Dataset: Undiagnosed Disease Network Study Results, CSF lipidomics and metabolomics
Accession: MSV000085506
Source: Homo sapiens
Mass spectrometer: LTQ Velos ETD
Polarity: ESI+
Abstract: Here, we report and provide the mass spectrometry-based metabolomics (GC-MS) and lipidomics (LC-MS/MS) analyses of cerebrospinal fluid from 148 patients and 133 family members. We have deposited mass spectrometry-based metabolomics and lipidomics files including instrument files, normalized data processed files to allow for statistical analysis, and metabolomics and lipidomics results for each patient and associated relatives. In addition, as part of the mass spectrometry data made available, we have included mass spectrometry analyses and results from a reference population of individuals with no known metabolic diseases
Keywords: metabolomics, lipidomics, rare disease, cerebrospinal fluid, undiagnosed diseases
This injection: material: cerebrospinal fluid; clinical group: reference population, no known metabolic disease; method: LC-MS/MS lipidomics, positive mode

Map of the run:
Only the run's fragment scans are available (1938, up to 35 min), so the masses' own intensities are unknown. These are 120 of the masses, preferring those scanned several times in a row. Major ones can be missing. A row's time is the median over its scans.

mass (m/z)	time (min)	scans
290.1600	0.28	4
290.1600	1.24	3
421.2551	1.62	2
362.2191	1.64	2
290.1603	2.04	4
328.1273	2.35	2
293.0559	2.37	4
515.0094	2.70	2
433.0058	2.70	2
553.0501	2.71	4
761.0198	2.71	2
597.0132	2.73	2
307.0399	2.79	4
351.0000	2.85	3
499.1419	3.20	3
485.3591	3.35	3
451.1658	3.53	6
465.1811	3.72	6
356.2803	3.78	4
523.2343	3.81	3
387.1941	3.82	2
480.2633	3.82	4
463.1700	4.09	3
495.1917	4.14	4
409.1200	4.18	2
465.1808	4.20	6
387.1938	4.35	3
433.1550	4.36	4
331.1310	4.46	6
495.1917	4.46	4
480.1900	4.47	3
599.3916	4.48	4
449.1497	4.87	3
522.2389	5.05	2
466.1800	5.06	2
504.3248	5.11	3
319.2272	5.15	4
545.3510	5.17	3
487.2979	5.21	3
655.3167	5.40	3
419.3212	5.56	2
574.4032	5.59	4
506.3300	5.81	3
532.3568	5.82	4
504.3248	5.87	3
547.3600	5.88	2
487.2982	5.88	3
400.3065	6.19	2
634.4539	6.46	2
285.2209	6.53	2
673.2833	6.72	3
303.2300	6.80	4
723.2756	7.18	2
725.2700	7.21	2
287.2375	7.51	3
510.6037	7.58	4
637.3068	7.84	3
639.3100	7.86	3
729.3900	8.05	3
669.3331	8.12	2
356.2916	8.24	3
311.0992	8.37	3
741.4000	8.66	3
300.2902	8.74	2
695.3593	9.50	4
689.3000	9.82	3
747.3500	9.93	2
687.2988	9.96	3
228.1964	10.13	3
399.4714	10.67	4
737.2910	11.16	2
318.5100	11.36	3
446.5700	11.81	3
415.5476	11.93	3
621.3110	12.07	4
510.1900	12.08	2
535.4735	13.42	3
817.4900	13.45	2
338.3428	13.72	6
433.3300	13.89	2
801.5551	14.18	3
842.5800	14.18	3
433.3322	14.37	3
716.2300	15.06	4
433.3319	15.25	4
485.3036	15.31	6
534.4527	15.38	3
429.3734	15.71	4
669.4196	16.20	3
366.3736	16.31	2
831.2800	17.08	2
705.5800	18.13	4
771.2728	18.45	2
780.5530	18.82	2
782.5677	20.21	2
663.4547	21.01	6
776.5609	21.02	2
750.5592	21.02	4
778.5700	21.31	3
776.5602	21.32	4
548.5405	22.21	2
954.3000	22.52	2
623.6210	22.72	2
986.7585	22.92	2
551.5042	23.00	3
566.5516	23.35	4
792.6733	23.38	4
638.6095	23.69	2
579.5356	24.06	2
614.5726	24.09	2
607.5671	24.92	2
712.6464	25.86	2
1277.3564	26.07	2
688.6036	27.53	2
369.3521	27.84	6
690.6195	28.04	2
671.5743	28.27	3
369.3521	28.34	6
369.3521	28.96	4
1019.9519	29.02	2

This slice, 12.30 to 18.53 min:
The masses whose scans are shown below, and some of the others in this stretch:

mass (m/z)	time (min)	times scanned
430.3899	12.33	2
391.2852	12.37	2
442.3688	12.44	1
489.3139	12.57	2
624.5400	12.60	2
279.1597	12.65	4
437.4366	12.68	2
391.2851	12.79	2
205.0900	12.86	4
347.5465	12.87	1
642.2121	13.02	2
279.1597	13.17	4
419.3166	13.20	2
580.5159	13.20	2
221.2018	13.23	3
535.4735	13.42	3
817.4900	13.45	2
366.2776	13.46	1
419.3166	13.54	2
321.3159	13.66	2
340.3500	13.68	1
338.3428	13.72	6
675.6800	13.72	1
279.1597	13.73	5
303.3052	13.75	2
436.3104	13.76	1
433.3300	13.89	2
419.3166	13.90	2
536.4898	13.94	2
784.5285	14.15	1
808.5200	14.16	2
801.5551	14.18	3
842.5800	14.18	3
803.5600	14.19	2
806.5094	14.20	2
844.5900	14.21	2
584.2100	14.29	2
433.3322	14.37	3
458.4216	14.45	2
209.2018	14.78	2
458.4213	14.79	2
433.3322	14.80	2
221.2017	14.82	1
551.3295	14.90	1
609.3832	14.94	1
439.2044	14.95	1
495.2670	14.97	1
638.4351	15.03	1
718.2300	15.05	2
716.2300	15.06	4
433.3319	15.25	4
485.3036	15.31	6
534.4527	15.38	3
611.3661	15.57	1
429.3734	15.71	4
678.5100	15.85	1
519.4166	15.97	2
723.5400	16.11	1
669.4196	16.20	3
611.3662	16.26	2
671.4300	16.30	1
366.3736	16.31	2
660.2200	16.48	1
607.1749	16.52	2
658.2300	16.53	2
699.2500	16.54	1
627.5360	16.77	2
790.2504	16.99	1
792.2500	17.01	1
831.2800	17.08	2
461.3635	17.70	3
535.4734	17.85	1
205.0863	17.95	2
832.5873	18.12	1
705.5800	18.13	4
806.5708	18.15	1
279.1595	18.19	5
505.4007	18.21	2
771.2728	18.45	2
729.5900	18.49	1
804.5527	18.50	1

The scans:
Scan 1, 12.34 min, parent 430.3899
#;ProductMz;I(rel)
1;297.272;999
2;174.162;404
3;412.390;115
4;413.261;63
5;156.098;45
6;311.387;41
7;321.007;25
The ion is C25H52NO4+. A better scan would help confirm this.

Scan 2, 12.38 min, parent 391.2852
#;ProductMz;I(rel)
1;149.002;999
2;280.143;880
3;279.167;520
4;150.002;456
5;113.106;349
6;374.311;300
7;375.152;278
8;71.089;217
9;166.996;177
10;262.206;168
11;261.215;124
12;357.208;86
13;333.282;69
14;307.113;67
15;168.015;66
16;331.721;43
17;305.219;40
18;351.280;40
Ion formula probably C24H39O4+. A better scan would help confirm this. Some main peaks are unassigned, so the spectrum may be mixed.

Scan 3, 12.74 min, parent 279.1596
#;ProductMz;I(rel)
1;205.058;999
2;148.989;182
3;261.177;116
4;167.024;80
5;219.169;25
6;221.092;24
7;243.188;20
The ion is C16H23O4+. A better scan would help confirm this. Some main peaks are unassigned, so the spectrum may be mixed.

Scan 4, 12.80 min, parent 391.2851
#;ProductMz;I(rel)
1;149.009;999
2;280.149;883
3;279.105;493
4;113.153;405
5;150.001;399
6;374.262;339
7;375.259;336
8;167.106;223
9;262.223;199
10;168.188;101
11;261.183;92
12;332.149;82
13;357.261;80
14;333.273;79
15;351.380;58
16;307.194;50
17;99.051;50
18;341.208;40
The ion is C24H39O4+. A better scan would help confirm this. Some main peaks are unassigned, so the spectrum may be mixed.

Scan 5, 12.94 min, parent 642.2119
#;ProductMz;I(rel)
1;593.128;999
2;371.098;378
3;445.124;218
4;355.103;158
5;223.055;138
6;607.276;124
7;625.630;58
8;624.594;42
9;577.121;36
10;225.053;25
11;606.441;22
Likely siloxane background ion. A better scan would help confirm this. (p = 0.93)

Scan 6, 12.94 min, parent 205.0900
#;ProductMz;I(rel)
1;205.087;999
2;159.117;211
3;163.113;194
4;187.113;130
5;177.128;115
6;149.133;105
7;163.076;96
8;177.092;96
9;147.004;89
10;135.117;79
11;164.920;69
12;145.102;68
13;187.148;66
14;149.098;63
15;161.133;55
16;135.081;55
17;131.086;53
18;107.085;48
No confident formula. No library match.

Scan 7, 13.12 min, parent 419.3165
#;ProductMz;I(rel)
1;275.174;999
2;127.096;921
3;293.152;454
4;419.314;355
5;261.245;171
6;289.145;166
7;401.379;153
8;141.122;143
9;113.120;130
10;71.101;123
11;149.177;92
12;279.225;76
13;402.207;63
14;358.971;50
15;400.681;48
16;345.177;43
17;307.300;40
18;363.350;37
Ion formula probably C26H43O4+. A better scan would help confirm this. Some main peaks are unassigned, so the spectrum may be mixed.

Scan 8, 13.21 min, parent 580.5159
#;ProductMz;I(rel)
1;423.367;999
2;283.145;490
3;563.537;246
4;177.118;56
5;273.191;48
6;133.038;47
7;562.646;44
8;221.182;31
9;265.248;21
Ion formula probably C32H70NO7+. A better scan would help confirm this.

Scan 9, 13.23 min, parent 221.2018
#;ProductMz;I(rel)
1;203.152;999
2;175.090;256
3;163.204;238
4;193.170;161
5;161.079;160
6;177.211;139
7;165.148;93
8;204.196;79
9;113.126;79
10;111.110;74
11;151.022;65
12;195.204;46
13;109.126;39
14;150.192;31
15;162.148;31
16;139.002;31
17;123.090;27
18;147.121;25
Losses from the precursor: C2H4 to 193.170, CO2 to 177.211. No confident formula. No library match.

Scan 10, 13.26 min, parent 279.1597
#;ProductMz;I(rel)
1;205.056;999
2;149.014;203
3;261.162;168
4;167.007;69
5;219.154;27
The ion is C16H23O4+. A better scan would help confirm this. Some main peaks are unassigned, so the spectrum may be mixed.

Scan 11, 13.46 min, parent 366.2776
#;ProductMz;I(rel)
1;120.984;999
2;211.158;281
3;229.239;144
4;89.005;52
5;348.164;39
Formula candidates: C18H41NO4P+ 0.13. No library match.

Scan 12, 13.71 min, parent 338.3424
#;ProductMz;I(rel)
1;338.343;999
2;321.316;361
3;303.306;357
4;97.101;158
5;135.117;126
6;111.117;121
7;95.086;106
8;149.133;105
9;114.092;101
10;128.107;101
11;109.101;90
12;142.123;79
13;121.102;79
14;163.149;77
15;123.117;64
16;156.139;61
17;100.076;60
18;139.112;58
Lipid FA 22:1 amide (C22H43NO, [M+H]+), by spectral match. Double-bond position and branching are not determined.
Annotated peaks: 338.343 = C22H44NO+ precursor; 321.316 = C22H41O+ loss of NH3; 303.306 = C22H39+ loss of H2O + NH3; 163.149 = C12H19+; 156.139 = C9H18NO+; 149.133 = C11H17+; 142.123 = C8H16NO+; 139.112 = C9H15O+; 135.117 = C10H15+; 128.107 = C7H14NO+; 123.117 = C9H15+; 121.102 = C9H13+; 114.092 = C6H12NO+; 111.117 = C8H15+; 109.101 = C8H13+; 97.101 = C7H13+

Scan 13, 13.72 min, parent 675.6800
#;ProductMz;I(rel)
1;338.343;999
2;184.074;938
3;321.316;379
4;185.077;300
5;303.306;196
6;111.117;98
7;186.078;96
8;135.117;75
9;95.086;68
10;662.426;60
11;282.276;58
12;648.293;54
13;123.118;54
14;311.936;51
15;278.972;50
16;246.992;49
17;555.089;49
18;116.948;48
Elutes with scan 12, and the two masses fit one molecule, C22H43NO, as [M+H]+ there and [2M+H]+ here. From this scan alone: Possibly a dimer of the ion at 338.343. Small ions: 135.117 C10H15+, 111.117 C8H15+, 95.086 C7H11+. No confident formula. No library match.

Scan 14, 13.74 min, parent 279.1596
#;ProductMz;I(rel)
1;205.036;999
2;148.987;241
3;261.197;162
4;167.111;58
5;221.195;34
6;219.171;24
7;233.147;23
The ion is C16H23O4+. A better scan would help confirm this. Some main peaks are unassigned, so the spectrum may be mixed.

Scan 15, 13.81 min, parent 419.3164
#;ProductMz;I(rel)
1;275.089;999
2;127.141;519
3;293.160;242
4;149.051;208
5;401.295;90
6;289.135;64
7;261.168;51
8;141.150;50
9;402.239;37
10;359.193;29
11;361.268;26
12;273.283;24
Ion formula probably C26H43O4+. A better scan would help confirm this. Some main peaks are unassigned, so the spectrum may be mixed.

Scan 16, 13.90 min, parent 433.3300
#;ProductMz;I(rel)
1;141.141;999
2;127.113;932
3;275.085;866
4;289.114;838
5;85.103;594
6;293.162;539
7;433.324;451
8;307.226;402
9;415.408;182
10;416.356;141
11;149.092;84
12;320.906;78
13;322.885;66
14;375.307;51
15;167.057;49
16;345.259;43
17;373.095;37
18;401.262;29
Ion formula probably C27H45O4+. A better scan would help confirm this. Some main peaks are unassigned, so the spectrum may be mixed.

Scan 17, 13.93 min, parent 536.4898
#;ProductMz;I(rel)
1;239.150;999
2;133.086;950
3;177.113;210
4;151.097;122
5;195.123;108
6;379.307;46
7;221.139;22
Small ions: 151.097 C6H15O4+, 133.086 C6H13O3+. No confident formula. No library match.

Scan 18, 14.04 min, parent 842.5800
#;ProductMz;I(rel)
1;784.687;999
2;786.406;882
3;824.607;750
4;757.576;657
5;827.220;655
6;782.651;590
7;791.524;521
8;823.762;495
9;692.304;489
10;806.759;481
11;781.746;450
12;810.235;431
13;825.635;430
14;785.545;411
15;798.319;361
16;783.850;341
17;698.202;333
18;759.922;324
Ion formula probably C50H76N5O6+. Another ion of the same compound would help confirm this.

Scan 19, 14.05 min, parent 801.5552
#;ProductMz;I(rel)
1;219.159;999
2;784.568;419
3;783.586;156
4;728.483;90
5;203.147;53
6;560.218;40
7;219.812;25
Tentatively Irganox 3114, CC(C)(C)c1cc(Cn2c(=O)n(Cc3cc(C(C)(C)C)c(O)c(C(C)(C)C)c3)c(=O)n(Cc3cc(C(C)(C)C)c(O)c(C(C)(C)C)c3)c2=O)cc(C(C)(C)C)c1O (C48H69N3O6, [M+NH4]+). (p = 0.60). Likely class: Benzene and substituted derivatives. A better scan would help confirm this.
Chance of each structure for C48H69N3O6 [M+NH4]+: Irganox 3114, CC(C)(C)c1cc(Cn2c(=O)n(Cc3cc(C(C)(C)C)c(O)c(C(C)(C)C)c3)c(=O)n(Cc3cc(C(C)(C)C)c(O)c(C(C)(C)C)c3)c2=O)cc(C(C)(C)C)c1O, p=60%; none of these, p=40%
Annotated peaks: 219.159 = C11H23O4+

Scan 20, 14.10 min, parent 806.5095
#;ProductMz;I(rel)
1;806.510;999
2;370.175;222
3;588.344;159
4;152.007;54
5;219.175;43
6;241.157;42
Comes out with scan 19, and the two masses fit one molecule, C48H69N3O6, as [M+NH4]+ there and [M+Na]+ here. Without that clue: [M+Na]+ of C48H69N3O6; a weak lead is CC(C)Cc1cc(Cn2c(=O)n(Cc3cc(CC(C)C)c(O)c(C(C)(C)C)c3)c(=O)n(Cc3cc(CC(C)C)c(O)c(C(C)(C)C)c3)c2=O)cc(C(C)(C)C)c1O or something close to it. (p = 0.51).
Annotated peaks: 806.510 = C48H69N3NaO6+ precursor; 241.157 = C15H22NaO+; 219.175 = C15H23O+; 152.007 = C3H3N3NaO3+

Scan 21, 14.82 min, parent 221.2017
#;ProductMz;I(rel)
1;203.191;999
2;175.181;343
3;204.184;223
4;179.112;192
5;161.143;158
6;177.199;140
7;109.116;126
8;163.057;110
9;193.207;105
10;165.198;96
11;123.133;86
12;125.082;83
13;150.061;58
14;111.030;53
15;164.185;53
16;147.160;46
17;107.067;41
Losses from the precursor: H2O to 203.191, CO to 193.207. No confident formula. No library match.

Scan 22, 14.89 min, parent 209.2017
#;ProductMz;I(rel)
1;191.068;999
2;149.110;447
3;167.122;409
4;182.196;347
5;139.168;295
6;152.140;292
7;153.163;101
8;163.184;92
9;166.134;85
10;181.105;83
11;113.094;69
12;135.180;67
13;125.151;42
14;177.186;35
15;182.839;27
Small ions: 153.163 C11H21+. No confident formula. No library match.

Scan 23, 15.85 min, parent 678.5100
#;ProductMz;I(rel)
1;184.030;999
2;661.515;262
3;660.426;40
Formula candidates: C43H68NO5+ 0.11. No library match.

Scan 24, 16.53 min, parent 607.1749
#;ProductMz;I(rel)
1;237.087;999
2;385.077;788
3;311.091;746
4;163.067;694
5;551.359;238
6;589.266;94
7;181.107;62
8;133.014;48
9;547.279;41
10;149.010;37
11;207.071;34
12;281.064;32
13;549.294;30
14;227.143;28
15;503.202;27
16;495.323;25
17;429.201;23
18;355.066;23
Formula candidates: C31H31N2O9S+ 0.21. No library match.

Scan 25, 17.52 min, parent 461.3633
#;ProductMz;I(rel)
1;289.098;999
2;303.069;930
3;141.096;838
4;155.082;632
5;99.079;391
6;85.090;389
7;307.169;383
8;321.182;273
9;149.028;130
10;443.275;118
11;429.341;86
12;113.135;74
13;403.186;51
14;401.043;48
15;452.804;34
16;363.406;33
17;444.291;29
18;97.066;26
The ion is C29H49O4+. A better scan would help confirm this. Some main peaks are unassigned, so the spectrum may be mixed.

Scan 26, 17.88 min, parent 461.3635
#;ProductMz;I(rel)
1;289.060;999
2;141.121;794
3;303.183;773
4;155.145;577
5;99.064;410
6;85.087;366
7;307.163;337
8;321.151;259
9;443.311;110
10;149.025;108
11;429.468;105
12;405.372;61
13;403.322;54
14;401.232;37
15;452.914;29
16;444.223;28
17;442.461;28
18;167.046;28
Ion formula probably C29H49O4+. A better scan would help confirm this. Some main peaks are unassigned, so the spectrum may be mixed.

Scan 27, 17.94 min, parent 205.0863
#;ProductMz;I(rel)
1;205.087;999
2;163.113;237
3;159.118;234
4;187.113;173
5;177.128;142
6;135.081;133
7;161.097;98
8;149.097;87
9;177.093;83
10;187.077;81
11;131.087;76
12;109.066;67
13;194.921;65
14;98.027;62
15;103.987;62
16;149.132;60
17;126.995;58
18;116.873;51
Ion formula probably C12H13O3+.

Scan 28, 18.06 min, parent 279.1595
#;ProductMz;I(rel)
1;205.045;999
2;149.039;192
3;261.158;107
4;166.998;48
Ion formula probably C16H23O4+. Some main peaks are unassigned, so the spectrum may be mixed.

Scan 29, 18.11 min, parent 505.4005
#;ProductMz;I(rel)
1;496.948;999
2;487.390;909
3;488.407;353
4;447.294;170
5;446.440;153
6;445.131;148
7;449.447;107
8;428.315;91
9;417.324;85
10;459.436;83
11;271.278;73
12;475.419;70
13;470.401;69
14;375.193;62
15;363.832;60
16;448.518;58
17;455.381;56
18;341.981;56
Ion formula probably C30H53N2O4+.

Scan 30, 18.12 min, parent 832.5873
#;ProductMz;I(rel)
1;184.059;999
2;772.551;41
Ion formula probably C48H83NO8P+. A better scan would help confirm this.

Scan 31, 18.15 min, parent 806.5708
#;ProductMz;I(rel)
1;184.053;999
A weak lead: PC 38:6, C46H80NO8P, [M+H]+. A better scan would help confirm this. (p = 0.60)

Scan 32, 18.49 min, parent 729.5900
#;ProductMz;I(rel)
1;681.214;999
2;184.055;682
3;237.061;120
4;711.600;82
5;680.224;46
Ion formula probably C41H82N2O6P+. A better scan would help confirm this. Some main peaks are unassigned, so the spectrum may be mixed.

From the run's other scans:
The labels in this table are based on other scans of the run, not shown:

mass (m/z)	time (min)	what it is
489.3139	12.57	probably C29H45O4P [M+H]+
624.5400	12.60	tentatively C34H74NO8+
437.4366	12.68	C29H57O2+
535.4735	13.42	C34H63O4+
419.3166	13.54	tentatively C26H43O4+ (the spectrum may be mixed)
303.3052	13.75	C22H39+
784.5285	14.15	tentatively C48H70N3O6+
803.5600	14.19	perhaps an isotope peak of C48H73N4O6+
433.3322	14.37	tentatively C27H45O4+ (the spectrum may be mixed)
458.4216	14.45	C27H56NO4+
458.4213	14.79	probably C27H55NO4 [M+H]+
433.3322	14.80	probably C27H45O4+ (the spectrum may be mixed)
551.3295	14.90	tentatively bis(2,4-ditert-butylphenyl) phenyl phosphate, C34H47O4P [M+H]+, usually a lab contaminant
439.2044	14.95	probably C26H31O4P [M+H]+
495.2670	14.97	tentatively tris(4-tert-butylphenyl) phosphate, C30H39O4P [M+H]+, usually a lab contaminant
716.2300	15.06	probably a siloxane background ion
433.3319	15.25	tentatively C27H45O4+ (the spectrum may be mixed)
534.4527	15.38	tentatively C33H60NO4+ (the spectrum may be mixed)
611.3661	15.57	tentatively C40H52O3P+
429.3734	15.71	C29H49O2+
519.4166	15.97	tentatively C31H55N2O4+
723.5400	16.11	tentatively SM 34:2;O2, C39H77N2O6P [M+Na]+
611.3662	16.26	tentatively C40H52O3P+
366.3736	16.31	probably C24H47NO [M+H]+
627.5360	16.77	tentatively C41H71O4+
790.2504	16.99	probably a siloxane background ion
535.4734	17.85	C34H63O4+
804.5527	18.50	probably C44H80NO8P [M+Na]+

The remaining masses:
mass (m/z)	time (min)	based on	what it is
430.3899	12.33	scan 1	probably C25H52NO4+
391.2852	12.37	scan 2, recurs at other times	tentatively C24H39O4+ (the spectrum may be mixed) (perhaps background, or a peak's tail)
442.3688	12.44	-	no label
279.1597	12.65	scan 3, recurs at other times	probably C16H23O4+ (the spectrum may be mixed) (perhaps background, or a peak's tail)
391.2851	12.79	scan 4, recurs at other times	probably C24H39O4+ (the spectrum may be mixed) (perhaps background, or a peak's tail)
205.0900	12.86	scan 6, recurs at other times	no label (perhaps background, or a peak's tail)
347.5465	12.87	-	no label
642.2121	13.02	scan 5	probably a siloxane background ion
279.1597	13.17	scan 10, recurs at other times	probably C16H23O4+ (the spectrum may be mixed) (perhaps background, or a peak's tail)
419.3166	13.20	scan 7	tentatively C26H43O4+ (the spectrum may be mixed)
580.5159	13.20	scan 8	tentatively C32H70NO7+
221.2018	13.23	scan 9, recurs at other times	no label (perhaps background, or a peak's tail)
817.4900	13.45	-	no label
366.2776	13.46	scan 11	no label
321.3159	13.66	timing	probably [M+H-NH3]+ of the molecule that gives 338.3428 (putatively FA 22:1 amide), usually a lab contaminant
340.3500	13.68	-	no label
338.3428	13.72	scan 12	putatively FA 22:1 amide, C22H43NO [M+H]+, usually a lab contaminant
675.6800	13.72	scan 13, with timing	probably [2M+H]+ of the molecule that gives 338.3428 (putatively FA 22:1 amide), usually a lab contaminant
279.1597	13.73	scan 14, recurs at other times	probably C16H23O4+ (the spectrum may be mixed) (perhaps background, or a peak's tail)
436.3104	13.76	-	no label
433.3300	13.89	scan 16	tentatively C27H45O4+ (the spectrum may be mixed)
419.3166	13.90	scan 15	tentatively C26H43O4+ (the spectrum may be mixed)
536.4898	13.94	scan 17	no label
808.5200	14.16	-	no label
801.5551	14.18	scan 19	tentatively Irganox 3114, C48H69N3O6 [M+NH4]+, usually a lab contaminant
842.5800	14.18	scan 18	tentatively C50H76N5O6+
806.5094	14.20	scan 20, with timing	tentatively CC(C)Cc1cc(Cn2c(=O)n(Cc3cc(CC(C)C)c(O)c(C(C)(C)C)c3)c(=O)n(Cc3cc(CC(C)C)c(O)c(C(C)(C)C)c3)c2=O)cc(C(C)(C)C)c1O or an isomer, C48H69N3O6 [M+Na]+, usually a lab contaminant, though it may just be [M+Na]+ of the molecule that gives 801.5551 (tentatively Irganox 3114), usually a lab contaminant
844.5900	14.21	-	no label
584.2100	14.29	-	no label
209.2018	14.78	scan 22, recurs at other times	no label (perhaps background, or a peak's tail)
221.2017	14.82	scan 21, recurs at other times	no label (perhaps background, or a peak's tail)
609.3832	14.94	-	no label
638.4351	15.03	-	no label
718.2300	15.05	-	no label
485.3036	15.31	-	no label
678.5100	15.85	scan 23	no label
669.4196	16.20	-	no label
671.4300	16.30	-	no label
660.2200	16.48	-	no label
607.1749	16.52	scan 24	no label
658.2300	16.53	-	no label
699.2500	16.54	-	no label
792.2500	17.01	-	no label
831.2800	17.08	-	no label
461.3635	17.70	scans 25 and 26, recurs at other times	probably C29H49O4+ (the spectrum may be mixed) (perhaps background, or a peak's tail)
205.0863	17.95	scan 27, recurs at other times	tentatively C12H13O3+ (perhaps background, or a peak's tail)
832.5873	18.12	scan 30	tentatively C48H83NO8P+
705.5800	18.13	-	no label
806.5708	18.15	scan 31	tentatively PC 38:6, C46H80NO8P [M+H]+
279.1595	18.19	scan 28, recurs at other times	tentatively C16H23O4+ (the spectrum may be mixed) (perhaps background, or a peak's tail)
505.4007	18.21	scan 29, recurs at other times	tentatively C30H53N2O4+ (perhaps background, or a peak's tail)
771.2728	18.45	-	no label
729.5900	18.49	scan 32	tentatively C41H82N2O6P+ (the spectrum may be mixed)

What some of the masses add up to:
- At 13.72 min, 3 masses probably come from one molecule, putatively FA 22:1 amide (C22H43NO), usually a lab contaminant: 338.3428 [M+H]+, 675.6800 [2M+H]+ and 321.3159 [M+H-NH3]+.